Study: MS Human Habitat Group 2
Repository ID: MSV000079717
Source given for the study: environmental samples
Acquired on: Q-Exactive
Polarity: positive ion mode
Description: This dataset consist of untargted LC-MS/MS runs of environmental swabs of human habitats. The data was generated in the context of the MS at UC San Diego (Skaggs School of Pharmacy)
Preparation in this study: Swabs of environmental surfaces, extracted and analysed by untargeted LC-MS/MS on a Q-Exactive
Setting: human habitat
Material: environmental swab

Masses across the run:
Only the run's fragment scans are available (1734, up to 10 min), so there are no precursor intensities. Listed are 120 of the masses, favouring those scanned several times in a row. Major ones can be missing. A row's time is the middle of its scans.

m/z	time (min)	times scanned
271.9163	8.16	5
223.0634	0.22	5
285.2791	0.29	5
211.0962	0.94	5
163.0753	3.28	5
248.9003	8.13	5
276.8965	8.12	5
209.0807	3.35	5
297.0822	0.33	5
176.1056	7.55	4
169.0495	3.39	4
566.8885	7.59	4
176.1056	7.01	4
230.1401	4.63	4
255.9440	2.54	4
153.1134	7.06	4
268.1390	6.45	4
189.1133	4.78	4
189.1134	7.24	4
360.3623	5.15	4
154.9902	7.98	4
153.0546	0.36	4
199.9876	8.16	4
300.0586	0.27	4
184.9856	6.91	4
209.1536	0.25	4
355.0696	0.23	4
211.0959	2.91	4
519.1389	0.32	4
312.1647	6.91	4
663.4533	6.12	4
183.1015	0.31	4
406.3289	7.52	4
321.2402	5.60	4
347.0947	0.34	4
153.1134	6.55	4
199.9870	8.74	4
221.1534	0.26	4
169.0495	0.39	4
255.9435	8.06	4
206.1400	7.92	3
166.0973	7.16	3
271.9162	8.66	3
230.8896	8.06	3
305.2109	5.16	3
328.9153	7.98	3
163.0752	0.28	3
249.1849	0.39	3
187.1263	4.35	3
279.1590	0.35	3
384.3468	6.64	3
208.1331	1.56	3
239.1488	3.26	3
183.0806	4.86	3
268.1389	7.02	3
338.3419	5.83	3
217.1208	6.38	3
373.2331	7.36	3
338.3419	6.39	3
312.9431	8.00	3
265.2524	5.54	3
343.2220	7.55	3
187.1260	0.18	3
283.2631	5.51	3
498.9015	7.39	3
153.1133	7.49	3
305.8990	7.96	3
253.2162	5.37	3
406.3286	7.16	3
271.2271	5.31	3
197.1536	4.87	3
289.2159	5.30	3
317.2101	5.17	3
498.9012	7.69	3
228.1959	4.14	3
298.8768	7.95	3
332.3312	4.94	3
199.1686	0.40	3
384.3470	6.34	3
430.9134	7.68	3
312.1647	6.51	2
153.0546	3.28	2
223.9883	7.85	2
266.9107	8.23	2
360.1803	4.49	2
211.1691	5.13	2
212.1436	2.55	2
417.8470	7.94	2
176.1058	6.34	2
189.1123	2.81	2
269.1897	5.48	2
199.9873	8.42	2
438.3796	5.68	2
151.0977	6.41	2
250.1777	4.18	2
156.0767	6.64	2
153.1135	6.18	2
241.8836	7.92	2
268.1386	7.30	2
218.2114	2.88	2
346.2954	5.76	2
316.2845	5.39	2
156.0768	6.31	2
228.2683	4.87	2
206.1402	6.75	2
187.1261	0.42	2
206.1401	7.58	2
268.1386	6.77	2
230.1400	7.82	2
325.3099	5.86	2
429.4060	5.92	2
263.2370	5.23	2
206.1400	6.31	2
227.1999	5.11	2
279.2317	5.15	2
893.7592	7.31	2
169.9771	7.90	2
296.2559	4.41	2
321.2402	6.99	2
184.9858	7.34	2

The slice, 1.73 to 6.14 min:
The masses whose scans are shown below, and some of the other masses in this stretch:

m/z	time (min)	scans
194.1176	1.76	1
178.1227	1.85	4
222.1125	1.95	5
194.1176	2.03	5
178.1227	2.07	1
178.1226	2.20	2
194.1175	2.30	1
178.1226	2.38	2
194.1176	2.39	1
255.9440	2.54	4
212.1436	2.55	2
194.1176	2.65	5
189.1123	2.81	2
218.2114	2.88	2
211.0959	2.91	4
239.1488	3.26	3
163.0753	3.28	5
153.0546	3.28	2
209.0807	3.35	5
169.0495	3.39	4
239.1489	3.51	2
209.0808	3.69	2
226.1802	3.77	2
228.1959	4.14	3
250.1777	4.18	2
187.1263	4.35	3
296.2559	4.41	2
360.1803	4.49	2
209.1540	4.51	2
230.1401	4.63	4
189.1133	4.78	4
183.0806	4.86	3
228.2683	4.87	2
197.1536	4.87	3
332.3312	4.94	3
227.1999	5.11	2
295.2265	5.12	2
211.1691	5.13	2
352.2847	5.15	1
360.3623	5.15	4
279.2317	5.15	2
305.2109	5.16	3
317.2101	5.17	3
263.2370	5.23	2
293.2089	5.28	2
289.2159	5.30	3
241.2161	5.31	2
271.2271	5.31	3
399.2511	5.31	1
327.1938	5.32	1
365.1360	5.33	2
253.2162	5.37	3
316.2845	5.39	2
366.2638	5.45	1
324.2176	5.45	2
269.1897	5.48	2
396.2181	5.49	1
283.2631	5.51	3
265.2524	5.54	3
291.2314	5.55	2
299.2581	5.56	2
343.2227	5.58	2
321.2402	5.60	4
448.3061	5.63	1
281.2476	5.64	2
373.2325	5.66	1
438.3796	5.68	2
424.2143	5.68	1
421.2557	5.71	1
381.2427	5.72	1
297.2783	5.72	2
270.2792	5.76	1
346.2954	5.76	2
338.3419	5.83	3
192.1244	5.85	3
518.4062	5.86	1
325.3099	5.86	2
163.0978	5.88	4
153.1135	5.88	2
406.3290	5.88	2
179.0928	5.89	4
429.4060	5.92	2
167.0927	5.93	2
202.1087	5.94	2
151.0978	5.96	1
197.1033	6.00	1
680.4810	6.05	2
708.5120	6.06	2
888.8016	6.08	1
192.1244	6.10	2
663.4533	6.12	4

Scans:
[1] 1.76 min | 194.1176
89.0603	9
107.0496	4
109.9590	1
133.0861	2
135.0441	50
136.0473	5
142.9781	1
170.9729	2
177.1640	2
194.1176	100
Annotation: Ion formula C11H16NO2+; adduct and structure open. Estimated probability 0.99.
Peaks:
- 194.1176: C11H16NO2+ (precursor)
- 135.0441: C8H7O2+ loss of C3H9N
- 107.0496: C7H7O+ loss of C4H9NO

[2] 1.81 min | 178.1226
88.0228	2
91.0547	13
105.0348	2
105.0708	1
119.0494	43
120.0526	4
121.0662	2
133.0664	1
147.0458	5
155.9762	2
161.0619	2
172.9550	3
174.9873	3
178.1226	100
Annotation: Ion formula C11H16NO+; adduct and structure open. Estimated probability 1.00.
Peaks:
- 178.1226: C11H16NO+ (precursor)
- 119.0494: C8H7O+ loss of C3H9N
- 91.0547: C7H7+ loss of C4H9NO

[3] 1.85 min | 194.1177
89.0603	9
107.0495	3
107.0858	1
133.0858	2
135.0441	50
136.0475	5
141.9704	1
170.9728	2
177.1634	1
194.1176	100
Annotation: Ion formula C11H16NO2+; adduct and structure open. Estimated probability 0.99.
Peaks:
- 194.1176: C11H16NO2+ (precursor)
- 135.0441: C8H7O2+ loss of C3H9N
- 107.0495: C7H7O+ loss of C4H9NO

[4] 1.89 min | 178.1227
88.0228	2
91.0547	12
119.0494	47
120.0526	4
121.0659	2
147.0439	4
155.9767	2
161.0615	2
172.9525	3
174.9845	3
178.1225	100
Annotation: Ion formula C11H16NO+; adduct and structure open. Estimated probability 1.00.
Peaks:
- 178.1225: C11H16NO+ (precursor)
- 119.0494: C8H7O+ loss of C3H9N
- 91.0547: C7H7+ loss of C4H9NO

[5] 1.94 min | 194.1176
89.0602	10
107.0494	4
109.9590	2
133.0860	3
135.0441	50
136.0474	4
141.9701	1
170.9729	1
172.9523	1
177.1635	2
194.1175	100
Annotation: Ion formula C11H16NO2+; adduct and structure open. Estimated probability 0.99.
Peaks:
- 194.1175: C11H16NO2+ (precursor)
- 135.0441: C8H7O2+ loss of C3H9N
- 107.0494: C7H7O+ loss of C4H9NO

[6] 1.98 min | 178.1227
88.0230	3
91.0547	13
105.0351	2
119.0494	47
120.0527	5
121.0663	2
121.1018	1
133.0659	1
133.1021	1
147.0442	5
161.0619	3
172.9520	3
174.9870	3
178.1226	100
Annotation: Ion formula C11H16NO+; adduct and structure open. Estimated probability 1.00.
Peaks:
- 178.1226: C11H16NO+ (precursor)
- 119.0494: C8H7O+ loss of C3H9N
- 91.0547: C7H7+ loss of C4H9NO

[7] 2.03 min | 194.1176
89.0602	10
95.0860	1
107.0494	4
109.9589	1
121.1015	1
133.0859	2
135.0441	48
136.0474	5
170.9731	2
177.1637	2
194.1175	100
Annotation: Ion formula C11H16NO2+; adduct and structure open. Estimated probability 0.99.
Peaks:
- 194.1175: C11H16NO2+ (precursor)
- 135.0441: C8H7O2+ loss of C3H9N
- 107.0494: C7H7O+ loss of C4H9NO

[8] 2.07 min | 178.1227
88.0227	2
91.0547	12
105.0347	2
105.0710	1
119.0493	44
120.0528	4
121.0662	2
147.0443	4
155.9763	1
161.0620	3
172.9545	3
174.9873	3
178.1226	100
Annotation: Ion formula C11H16NO+; adduct and structure open. Estimated probability 1.00.
Peaks:
- 178.1226: C11H16NO+ (precursor)
- 119.0493: C8H7O+ loss of C3H9N
- 91.0547: C7H7+ loss of C4H9NO

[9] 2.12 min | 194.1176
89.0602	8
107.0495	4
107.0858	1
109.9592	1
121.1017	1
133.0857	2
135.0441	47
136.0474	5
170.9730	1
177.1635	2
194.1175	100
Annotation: Ion formula C11H16NO2+; adduct and structure open. Estimated probability 0.99.
Peaks:
- 194.1175: C11H16NO2+ (precursor)
- 135.0441: C8H7O2+ loss of C3H9N
- 107.0495: C7H7O+ loss of C4H9NO

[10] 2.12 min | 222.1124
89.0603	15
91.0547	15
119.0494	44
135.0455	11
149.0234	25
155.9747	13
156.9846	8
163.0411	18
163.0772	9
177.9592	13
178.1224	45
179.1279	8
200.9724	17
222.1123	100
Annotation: Ion C12H16NO3+, likely [M+H]+ of C12H15NO3; structure open. Estimated probability 0.90.
Peaks:
- 222.1123: C12H16NO3+ (precursor)
- 178.1224: C11H16NO+ loss of CO2
- 149.0234: C8H5O3+ loss of C4H11N
- 119.0494: C8H7O+ loss of C4H9NO2
- 91.0547: C7H7+ loss of C5H9NO3

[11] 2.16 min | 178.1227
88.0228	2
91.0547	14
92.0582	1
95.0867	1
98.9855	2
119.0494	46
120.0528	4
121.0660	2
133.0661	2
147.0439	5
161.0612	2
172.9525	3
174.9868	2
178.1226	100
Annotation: Ion formula C11H16NO+; adduct and structure open. Estimated probability 1.00.
Peaks:
- 178.1226: C11H16NO+ (precursor)
- 119.0494: C8H7O+ loss of C3H9N
- 91.0547: C7H7+ loss of C4H9NO

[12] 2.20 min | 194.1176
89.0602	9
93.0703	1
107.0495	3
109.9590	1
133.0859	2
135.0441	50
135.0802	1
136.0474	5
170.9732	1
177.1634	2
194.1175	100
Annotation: Ion formula C11H16NO2+; adduct and structure open. Estimated probability 0.99.
Peaks:
- 194.1175: C11H16NO2+ (precursor)
- 135.0441: C8H7O2+ loss of C3H9N
- 107.0495: C7H7O+ loss of C4H9NO

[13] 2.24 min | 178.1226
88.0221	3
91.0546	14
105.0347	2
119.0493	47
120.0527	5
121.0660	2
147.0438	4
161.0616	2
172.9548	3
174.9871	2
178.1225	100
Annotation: Ion formula C11H16NO+; adduct and structure open. Estimated probability 1.00.
Peaks:
- 178.1225: C11H16NO+ (precursor)
- 119.0493: C8H7O+ loss of C3H9N
- 105.0347: C7H5O+ loss of C4H11N
- 91.0546: C7H7+ loss of C4H9NO

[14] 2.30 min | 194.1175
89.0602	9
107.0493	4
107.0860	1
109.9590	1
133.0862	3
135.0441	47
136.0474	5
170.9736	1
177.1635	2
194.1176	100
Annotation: Ion formula C11H16NO2+; adduct and structure open. Estimated probability 0.99.
Peaks:
- 194.1176: C11H16NO2+ (precursor)
- 135.0441: C8H7O2+ loss of C3H9N
- 107.0493: C7H7O+ loss of C4H9NO

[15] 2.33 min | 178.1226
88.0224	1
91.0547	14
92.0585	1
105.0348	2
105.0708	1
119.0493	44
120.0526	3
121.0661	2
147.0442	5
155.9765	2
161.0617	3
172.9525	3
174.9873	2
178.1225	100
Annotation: Ion formula C11H16NO+; adduct and structure open. Estimated probability 1.00.
Peaks:
- 178.1225: C11H16NO+ (precursor)
- 119.0493: C8H7O+ loss of C3H9N
- 91.0547: C7H7+ loss of C4H9NO

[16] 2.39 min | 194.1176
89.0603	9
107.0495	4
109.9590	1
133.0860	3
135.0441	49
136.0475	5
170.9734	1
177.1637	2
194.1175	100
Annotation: Ion formula C11H16NO2+; adduct and structure open. Estimated probability 0.99.
Peaks:
- 194.1175: C11H16NO2+ (precursor)
- 135.0441: C8H7O2+ loss of C3H9N
- 107.0495: C7H7O+ loss of C4H9NO

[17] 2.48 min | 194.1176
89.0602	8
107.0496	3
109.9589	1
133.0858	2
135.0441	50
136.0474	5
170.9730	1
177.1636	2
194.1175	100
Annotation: Ion formula C11H16NO2+; adduct and structure open. Estimated probability 0.99.
Peaks:
- 194.1175: C11H16NO2+ (precursor)
- 135.0441: C8H7O2+ loss of C3H9N
- 107.0496: C7H7O+ loss of C4H9NO

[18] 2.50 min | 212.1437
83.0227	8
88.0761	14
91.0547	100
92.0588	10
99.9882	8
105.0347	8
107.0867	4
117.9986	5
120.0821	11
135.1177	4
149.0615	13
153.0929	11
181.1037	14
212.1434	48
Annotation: Ion formula C15H18N+; adduct and structure open. Estimated probability 0.95. Likely class: Benzene and substituted derivatives.
Peaks:
- 212.1434: C15H18N+ (precursor)
- 135.1177: C10H15+ loss of C5H3N
- 107.0867: C8H11+ loss of C7H7N
- 91.0547: C7H7+ loss of C8H11N

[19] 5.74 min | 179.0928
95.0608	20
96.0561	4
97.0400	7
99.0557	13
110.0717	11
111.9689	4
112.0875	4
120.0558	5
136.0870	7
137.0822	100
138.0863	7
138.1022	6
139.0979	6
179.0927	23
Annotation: Ion formula C8H11N4O+; adduct and structure open. Estimated probability 0.96.
Peaks:
- 179.0927: C8H11N4O+ (precursor)
- 137.0822: C6H9N4+ loss of C2H2O
- 136.0870: C7H10N3+ loss of HNCO
- 120.0558: C6H6N3+ loss of C2H5NO
- 110.0717: C5H8N3+ loss of C3H3NO
- 99.0557: C4H7N2O+ loss of C4H4N2
- 97.0400: C4H5N2O+ loss of C4H6N2
- 96.0561: C4H6N3+ loss of C4H5NO
- 95.0608: C5H7N2+ loss of C3H4N2O

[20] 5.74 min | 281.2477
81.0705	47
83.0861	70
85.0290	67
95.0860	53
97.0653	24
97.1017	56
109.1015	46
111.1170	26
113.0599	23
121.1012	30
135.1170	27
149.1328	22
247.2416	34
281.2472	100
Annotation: Ion formula C18H33O2+; adduct and structure open. Estimated probability 1.00.
Peaks:
- 281.2472: C18H33O2+ (precursor)
- 149.1328: C11H17+ loss of C7H16O2
- 135.1170: C10H15+ loss of C8H18O2
- 121.1012: C9H13+ loss of C9H20O2
- 113.0599: C6H9O2+ loss of C12H24
- 111.1170: C8H15+ loss of C10H18O2
- 109.1015: C8H13+ loss of C10H20O2
- 97.1017: C7H13+ loss of C11H20O2
- 97.0653: C6H9O+ loss of C12H24O
- 95.0860: C7H11+ loss of C11H22O2
- 85.0290: C4H5O2+ loss of C14H28
- 83.0861: C6H11+ loss of C12H22O2
- 81.0705: C6H9+

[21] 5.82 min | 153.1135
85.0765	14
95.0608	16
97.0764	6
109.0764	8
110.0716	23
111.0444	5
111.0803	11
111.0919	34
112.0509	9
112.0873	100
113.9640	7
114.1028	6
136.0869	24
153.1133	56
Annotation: Ion formula C7H13N4+; adduct and structure open. Estimated probability 1.00.
Peaks:
- 153.1133: C7H13N4+ (precursor)
- 136.0869: C7H10N3+ loss of NH3
- 114.1028: C5H12N3+ loss of C2HN
- 112.0873: C5H10N3+ loss of C2H3N
- 111.0919: C6H11N2+ loss of CH2N2
- 110.0716: C5H8N3+ loss of C2H5N
- 109.0764: C6H9N2+ loss of CH4N2
- 97.0764: C5H9N2+ loss of C2H4N2
- 95.0608: C5H7N2+ loss of C2H6N2
- 85.0765: C4H9N2+ loss of C3H4N2

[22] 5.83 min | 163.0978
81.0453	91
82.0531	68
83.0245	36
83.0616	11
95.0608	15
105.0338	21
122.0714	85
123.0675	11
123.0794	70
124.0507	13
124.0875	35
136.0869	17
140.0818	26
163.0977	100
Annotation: Ion formula C8H11N4+; adduct and structure open. Estimated probability 1.00.
Peaks:
- 163.0977: C8H11N4+ (precursor)
- 136.0869: C7H10N3+ loss of HCN
- 124.0875: C6H10N3+ loss of C2HN
- 123.0794: C6H9N3+•
- 123.0675: C5H7N4+ loss of C3H4
- 122.0714: C6H8N3+ loss of C2H3N
- 95.0608: C5H7N2+ loss of C3H4N2
- 83.0616: C4H7N2+ loss of C4H4N2
- 81.0453: C4H5N2+ loss of C4H6N2

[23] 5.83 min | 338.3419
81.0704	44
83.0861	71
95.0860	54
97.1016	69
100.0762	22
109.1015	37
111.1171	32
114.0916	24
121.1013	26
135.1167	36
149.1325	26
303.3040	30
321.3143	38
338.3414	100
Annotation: Ion formula C22H44NO+; adduct and structure open. Estimated probability 1.00. Likely class: Fatty Acyls.
Peaks:
- 338.3414: C22H44NO+ (precursor)
- 149.1325: C11H17+
- 135.1167: C10H15+
- 121.1013: C9H13+
- 114.0916: C6H12NO+
- 111.1171: C8H15+
- 109.1015: C8H13+
- 100.0762: C5H10NO+
- 97.1016: C7H13+
- 95.0860: C7H11+
- 83.0861: C6H11+
- 81.0704: C6H9+

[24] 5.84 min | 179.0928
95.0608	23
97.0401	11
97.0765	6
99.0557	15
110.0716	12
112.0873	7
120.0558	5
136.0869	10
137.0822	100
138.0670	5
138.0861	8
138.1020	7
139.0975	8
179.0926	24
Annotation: Ion formula C8H11N4O+; adduct and structure open. Estimated probability 0.96.
Peaks:
- 179.0926: C8H11N4O+ (precursor)
- 138.0670: C6H8N3O+ loss of C2H3N
- 137.0822: C6H9N4+ loss of C2H2O
- 136.0869: C7H10N3+ loss of HNCO
- 120.0558: C6H6N3+ loss of C2H5NO
- 112.0873: C5H10N3+ loss of C3HNO
- 110.0716: C5H8N3+ loss of C3H3NO
- 99.0557: C4H7N2O+ loss of C4H4N2
- 97.0765: C5H9N2+ loss of C3H2N2O
- 97.0401: C4H5N2O+ loss of C4H6N2
- 95.0608: C5H7N2+ loss of C3H4N2O

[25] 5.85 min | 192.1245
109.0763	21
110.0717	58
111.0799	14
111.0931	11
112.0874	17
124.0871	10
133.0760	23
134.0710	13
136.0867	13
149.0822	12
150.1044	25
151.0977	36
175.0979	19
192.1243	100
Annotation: Ion formula C9H14N5+; adduct and structure open. Estimated probability 0.96.
Peaks:
- 192.1243: C9H14N5+ (precursor)
- 175.0979: C9H11N4+ loss of NH3
- 151.0977: C7H11N4+ loss of C2H3N
- 149.0822: C7H9N4+ loss of C2H5N
- 136.0867: C7H10N3+ loss of C2H4N2
- 134.0710: C7H8N3+ loss of C2H6N2
- 133.0760: C8H9N2+ loss of CH5N3
- 124.0871: C6H10N3+ loss of C3H4N2
- 112.0874: C5H10N3+ loss of C4H4N2
- 110.0717: C5H8N3+ loss of C4H6N2
- 109.0763: C6H9N2+ loss of C3H5N3

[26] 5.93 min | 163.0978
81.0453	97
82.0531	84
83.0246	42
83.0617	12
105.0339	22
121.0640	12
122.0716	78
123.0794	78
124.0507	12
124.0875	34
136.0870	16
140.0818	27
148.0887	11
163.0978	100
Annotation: Ion formula C8H11N4+; adduct and structure open. Estimated probability 1.00.
Peaks:
- 163.0978: C8H11N4+ (precursor)
- 136.0870: C7H10N3+ loss of HCN
- 124.0875: C6H10N3+ loss of C2HN
- 123.0794: C6H9N3+•
- 122.0716: C6H8N3+ loss of C2H3N
- 121.0640: C6H7N3+•
- 81.0453: C4H5N2+ loss of C4H6N2

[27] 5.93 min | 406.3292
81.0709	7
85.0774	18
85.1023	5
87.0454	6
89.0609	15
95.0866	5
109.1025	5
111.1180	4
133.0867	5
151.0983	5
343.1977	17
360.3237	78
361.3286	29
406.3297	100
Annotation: Ion C23H45NNaO3+, likely [M+Na]+ of C23H45NO3; structure open. This ion alone may not settle the call. Estimated probability 0.92.
Peaks:
- 406.3297: C23H45NNaO3+ (precursor)
- 360.3237: C22H43NNaO+ loss of CH2O2
- 111.1180: C8H15+
- 95.0866: C7H11+
- 85.1023: C6H13+
- 81.0709: C6H9+

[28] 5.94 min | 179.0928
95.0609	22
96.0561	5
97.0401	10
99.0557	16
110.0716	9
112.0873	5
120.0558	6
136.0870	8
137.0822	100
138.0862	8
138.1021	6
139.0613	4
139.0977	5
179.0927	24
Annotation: Ion formula C8H11N4O+; adduct and structure open. Estimated probability 0.96.
Peaks:
- 179.0927: C8H11N4O+ (precursor)
- 139.0613: C5H7N4O+ loss of C3H4
- 137.0822: C6H9N4+ loss of C2H2O
- 136.0870: C7H10N3+ loss of HNCO
- 120.0558: C6H6N3+ loss of C2H5NO
- 112.0873: C5H10N3+ loss of C3HNO
- 110.0716: C5H8N3+ loss of C3H3NO
- 99.0557: C4H7N2O+ loss of C4H4N2
- 97.0401: C4H5N2O+ loss of C4H6N2
- 96.0561: C4H6N3+ loss of C4H5NO
- 95.0609: C5H7N2+ loss of C3H4N2O

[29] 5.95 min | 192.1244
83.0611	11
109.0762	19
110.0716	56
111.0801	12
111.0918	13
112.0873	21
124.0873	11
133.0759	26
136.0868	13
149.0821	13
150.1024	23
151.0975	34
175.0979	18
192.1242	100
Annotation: Ion formula C9H14N5+; adduct and structure open. Estimated probability 0.96.
Peaks:
- 192.1242: C9H14N5+ (precursor)
- 175.0979: C9H11N4+ loss of NH3
- 151.0975: C7H11N4+ loss of C2H3N
- 150.1024: C8H12N3+ loss of CH2N2
- 149.0821: C7H9N4+ loss of C2H5N
- 136.0868: C7H10N3+ loss of C2H4N2
- 133.0759: C8H9N2+ loss of CH5N3
- 124.0873: C6H10N3+ loss of C3H4N2
- 112.0873: C5H10N3+ loss of C4H4N2
- 111.0918: C6H11N2+ loss of C3H3N3
- 110.0716: C5H8N3+ loss of C4H6N2
- 109.0762: C6H9N2+ loss of C3H5N3
- 83.0611: C4H7N2+ loss of C5H7N3

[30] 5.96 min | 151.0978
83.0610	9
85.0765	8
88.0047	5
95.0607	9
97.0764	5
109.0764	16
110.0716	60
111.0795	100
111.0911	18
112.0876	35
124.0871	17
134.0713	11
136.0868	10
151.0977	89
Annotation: Ion formula C7H11N4+; adduct and structure open. Estimated probability 0.99.
Peaks:
- 151.0977: C7H11N4+ (precursor)
- 134.0713: C7H8N3+ loss of NH3
- 124.0871: C6H10N3+ loss of HCN
- 112.0876: C5H10N3+ loss of C2HN
- 111.0911: C6H11N2+ loss of CN2
- 110.0716: C5H8N3+ loss of C2H3N
- 109.0764: C6H9N2+ loss of CH2N2
- 97.0764: C5H9N2+ loss of C2H2N2
- 95.0607: C5H7N2+ loss of C2H4N2
- 85.0765: C4H9N2+ loss of C3H2N2
- 83.0610: C4H7N2+ loss of C3H4N2

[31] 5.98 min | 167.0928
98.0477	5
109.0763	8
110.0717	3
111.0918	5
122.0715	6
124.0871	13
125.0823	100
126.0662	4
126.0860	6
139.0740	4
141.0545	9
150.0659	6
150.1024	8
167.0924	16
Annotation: Ion formula C7H11N4O+; adduct and structure open. Estimated probability 0.98. Likely class: Organonitrogen compounds.
Peaks:
- 167.0924: C7H11N4O+ (precursor)
- 150.0659: C7H8N3O+ loss of NH3
- 126.0662: C5H8N3O+ loss of C2H3N
- 125.0823: C5H9N4+ loss of C2H2O
- 124.0871: C6H10N3+ loss of HNCO
- 122.0715: C6H8N3+ loss of CH3NO
- 111.0918: C6H11N2+ loss of CN2O
- 109.0763: C6H9N2+ loss of CH2N2O

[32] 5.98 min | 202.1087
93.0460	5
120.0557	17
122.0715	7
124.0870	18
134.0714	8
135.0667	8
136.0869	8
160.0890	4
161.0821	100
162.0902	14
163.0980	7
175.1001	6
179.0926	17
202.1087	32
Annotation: Ion formula C10H12N5+; adduct and structure open. Estimated probability 0.99.
Peaks:
- 202.1087: C10H12N5+ (precursor)
- 163.0980: C8H11N4+ loss of C2HN
- 162.0902: C8H10N4+•
- 161.0821: C8H9N4+ loss of C2H3N
- 136.0869: C7H10N3+ loss of C3H2N2
- 135.0667: C6H7N4+ loss of C4H5N
- 134.0714: C7H8N3+ loss of C3H4N2
- 124.0870: C6H10N3+ loss of C4H2N2
- 122.0715: C6H8N3+ loss of C4H4N2
- 120.0557: C6H6N3+ loss of C4H6N2

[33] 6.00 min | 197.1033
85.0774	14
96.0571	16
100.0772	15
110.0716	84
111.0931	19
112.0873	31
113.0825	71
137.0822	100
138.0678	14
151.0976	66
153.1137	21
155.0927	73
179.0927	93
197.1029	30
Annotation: Ion C8H13N4O2+, likely [M+H]+ of C8H12N4O2; structure open. Estimated probability 0.87.
Peaks:
- 197.1029: C8H13N4O2+ (precursor)
- 179.0927: C8H11N4O+ loss of H2O
- 155.0927: C6H11N4O+ loss of C2H2O
- 153.1137: C7H13N4+ loss of CO2
- 151.0976: C7H11N4+ loss of CH2O2
- 137.0822: C6H9N4+ loss of C2H4O2
- 113.0825: C4H9N4+ loss of C4H4O2
- 112.0873: C5H10N3+ loss of C3H3NO2
- 110.0716: C5H8N3+ loss of C3H5NO2

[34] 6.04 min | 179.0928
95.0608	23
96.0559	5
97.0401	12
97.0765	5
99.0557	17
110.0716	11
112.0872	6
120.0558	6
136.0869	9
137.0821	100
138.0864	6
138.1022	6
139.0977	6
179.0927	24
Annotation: Ion formula C8H11N4O+; adduct and structure open. Estimated probability 0.96.
Peaks:
- 179.0927: C8H11N4O+ (precursor)
- 137.0821: C6H9N4+ loss of C2H2O
- 136.0869: C7H10N3+ loss of HNCO
- 120.0558: C6H6N3+ loss of C2H5NO
- 112.0872: C5H10N3+ loss of C3HNO
- 110.0716: C5H8N3+ loss of C3H3NO
- 99.0557: C4H7N2O+ loss of C4H4N2
- 97.0765: C5H9N2+ loss of C3H2N2O
- 97.0401: C4H5N2O+ loss of C4H6N2
- 96.0559: C4H6N3+ loss of C4H5NO
- 95.0608: C5H7N2+ loss of C3H4N2O

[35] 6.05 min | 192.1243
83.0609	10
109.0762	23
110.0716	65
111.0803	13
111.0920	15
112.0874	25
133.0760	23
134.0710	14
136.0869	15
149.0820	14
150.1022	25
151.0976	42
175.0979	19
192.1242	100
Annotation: Ion formula C9H14N5+; adduct and structure open. Estimated probability 0.96.
Peaks:
- 192.1242: C9H14N5+ (precursor)
- 175.0979: C9H11N4+ loss of NH3
- 151.0976: C7H11N4+ loss of C2H3N
- 150.1022: C8H12N3+ loss of CH2N2
- 149.0820: C7H9N4+ loss of C2H5N
- 136.0869: C7H10N3+ loss of C2H4N2
- 134.0710: C7H8N3+ loss of C2H6N2
- 133.0760: C8H9N2+ loss of CH5N3
- 112.0874: C5H10N3+ loss of C4H4N2
- 111.0920: C6H11N2+ loss of C3H3N3
- 110.0716: C5H8N3+ loss of C4H6N2
- 109.0762: C6H9N2+ loss of C3H5N3
- 83.0609: C4H7N2+ loss of C5H7N3

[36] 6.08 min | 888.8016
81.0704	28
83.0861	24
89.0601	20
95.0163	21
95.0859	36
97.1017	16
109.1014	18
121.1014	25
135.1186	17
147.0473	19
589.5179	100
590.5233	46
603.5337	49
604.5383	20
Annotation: triacylglycerol; TG 53:3; C56H102O6; [M+NH4]+.
Peaks:
- 121.1014: C9H13+
- 109.1014: C8H13+
- 97.1017: C7H13+
- 95.0859: C7H11+
- 83.0861: C6H11+
- 81.0704: C6H9+

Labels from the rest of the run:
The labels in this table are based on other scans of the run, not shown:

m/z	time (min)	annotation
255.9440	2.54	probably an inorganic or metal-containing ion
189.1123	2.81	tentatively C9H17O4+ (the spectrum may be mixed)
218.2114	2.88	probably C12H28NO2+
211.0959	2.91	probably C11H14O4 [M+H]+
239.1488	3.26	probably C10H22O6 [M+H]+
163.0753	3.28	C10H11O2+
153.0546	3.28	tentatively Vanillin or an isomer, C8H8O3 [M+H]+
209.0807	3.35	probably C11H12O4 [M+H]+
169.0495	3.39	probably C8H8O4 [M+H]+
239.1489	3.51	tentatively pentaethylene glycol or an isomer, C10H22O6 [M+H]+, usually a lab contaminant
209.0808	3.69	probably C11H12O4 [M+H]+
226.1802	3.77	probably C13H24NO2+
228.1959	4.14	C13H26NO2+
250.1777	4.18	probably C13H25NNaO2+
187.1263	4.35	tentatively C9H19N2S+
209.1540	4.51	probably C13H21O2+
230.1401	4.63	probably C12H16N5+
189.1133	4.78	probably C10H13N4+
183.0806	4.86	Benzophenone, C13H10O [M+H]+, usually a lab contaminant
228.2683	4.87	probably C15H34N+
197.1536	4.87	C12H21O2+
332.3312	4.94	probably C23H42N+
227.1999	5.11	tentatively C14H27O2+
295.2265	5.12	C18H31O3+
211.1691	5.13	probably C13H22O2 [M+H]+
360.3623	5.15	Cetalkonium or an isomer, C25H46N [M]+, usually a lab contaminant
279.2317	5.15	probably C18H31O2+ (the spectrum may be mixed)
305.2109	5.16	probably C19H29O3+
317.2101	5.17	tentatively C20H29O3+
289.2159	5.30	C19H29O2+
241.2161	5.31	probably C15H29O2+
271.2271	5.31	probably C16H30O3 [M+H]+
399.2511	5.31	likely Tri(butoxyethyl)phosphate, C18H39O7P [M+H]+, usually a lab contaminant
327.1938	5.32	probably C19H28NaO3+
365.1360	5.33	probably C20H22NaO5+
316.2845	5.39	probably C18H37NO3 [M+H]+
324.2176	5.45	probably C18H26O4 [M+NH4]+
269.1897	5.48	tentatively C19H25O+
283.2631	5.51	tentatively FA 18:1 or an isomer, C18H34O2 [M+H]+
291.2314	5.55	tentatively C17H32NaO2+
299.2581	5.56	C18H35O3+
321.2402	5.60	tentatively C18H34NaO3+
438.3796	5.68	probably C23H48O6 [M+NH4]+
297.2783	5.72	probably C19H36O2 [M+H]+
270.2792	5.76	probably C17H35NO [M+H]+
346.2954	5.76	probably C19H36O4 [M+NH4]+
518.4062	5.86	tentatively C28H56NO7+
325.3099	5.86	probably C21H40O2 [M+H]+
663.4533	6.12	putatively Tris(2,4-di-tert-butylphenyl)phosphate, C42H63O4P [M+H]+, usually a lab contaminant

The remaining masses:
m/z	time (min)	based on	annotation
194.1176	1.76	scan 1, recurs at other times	C11H16NO2+ (perhaps background, or a peak's tail)
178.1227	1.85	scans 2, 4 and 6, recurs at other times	C11H16NO+ (perhaps background, or a peak's tail)
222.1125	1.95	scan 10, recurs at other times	probably C12H15NO3 [M+H]+ (perhaps background, or a peak's tail)
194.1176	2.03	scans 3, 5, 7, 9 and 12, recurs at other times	C11H16NO2+ (perhaps background, or a peak's tail)
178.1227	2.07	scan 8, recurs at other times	C11H16NO+ (perhaps background, or a peak's tail)
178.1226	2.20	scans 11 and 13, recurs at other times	C11H16NO+ (perhaps background, or a peak's tail)
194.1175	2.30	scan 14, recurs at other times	C11H16NO2+ (perhaps background, or a peak's tail)
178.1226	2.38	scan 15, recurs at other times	C11H16NO+ (perhaps background, or a peak's tail)
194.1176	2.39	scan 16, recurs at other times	C11H16NO2+ (perhaps background, or a peak's tail)
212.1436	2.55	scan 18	C15H18N+
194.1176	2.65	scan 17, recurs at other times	C11H16NO2+ (perhaps background, or a peak's tail)
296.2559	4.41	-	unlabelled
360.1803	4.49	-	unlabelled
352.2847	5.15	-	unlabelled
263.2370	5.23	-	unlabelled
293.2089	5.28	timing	probably [M+Na]+ of the molecule that gives 271.2271 (C16H30O3)
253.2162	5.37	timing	probably [M+H-H2O]+ of the molecule that gives 271.2271 (C16H30O3)
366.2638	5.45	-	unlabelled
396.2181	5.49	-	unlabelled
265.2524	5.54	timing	probably [M+H-H2O]+ of the molecule that gives 283.2631 (tentatively FA 18:1 or an isomer)
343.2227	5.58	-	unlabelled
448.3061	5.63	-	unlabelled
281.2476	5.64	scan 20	C18H33O2+
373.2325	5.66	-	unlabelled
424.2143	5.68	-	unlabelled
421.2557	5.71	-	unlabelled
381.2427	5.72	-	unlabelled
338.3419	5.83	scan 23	C22H44NO+
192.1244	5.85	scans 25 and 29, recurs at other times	C9H14N5+ (perhaps background, or a peak's tail)
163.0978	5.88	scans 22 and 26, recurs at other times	C8H11N4+ (perhaps background, or a peak's tail)
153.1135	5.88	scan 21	C7H13N4+
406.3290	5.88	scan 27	probably C23H45NO3 [M+Na]+
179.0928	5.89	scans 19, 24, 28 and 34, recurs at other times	C8H11N4O+ (perhaps background, or a peak's tail)
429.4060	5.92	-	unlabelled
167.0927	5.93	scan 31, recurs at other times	C7H11N4O+ (perhaps background, or a peak's tail)
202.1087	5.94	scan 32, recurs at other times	C10H12N5+ (perhaps background, or a peak's tail)
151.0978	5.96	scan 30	C7H11N4+
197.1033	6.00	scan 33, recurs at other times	probably C8H12N4O2 [M+H]+ (perhaps background, or a peak's tail)
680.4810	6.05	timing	probably [M+NH4]+ of the molecule that gives 663.4533 (putatively Tris(2,4-di-tert-butylphenyl)phosphate), usually a lab contaminant
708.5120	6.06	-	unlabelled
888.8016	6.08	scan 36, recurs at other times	TG 53:3, C56H102O6 [M+NH4]+ (perhaps background, or a peak's tail)
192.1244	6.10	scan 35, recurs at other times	C9H14N5+ (perhaps background, or a peak's tail)

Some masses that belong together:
- At 5.31 min, 3 masses probably come from one molecule, C16H30O3: 271.2271 [M+H]+, 293.2089 [M+Na]+ and 253.2162 [M+H-H2O]+.
- At 5.51 min, 2 masses probably come from one molecule, tentatively FA 18:1 or an isomer (C18H34O2): 283.2631 [M+H]+ and 265.2524 [M+H-H2O]+.
- At 6.12 min, 2 masses probably come from one molecule, putatively Tris(2,4-di-tert-butylphenyl)phosphate (C42H63O4P), usually a lab contaminant: 663.4533 [M+H]+ and 680.4810 [M+NH4]+.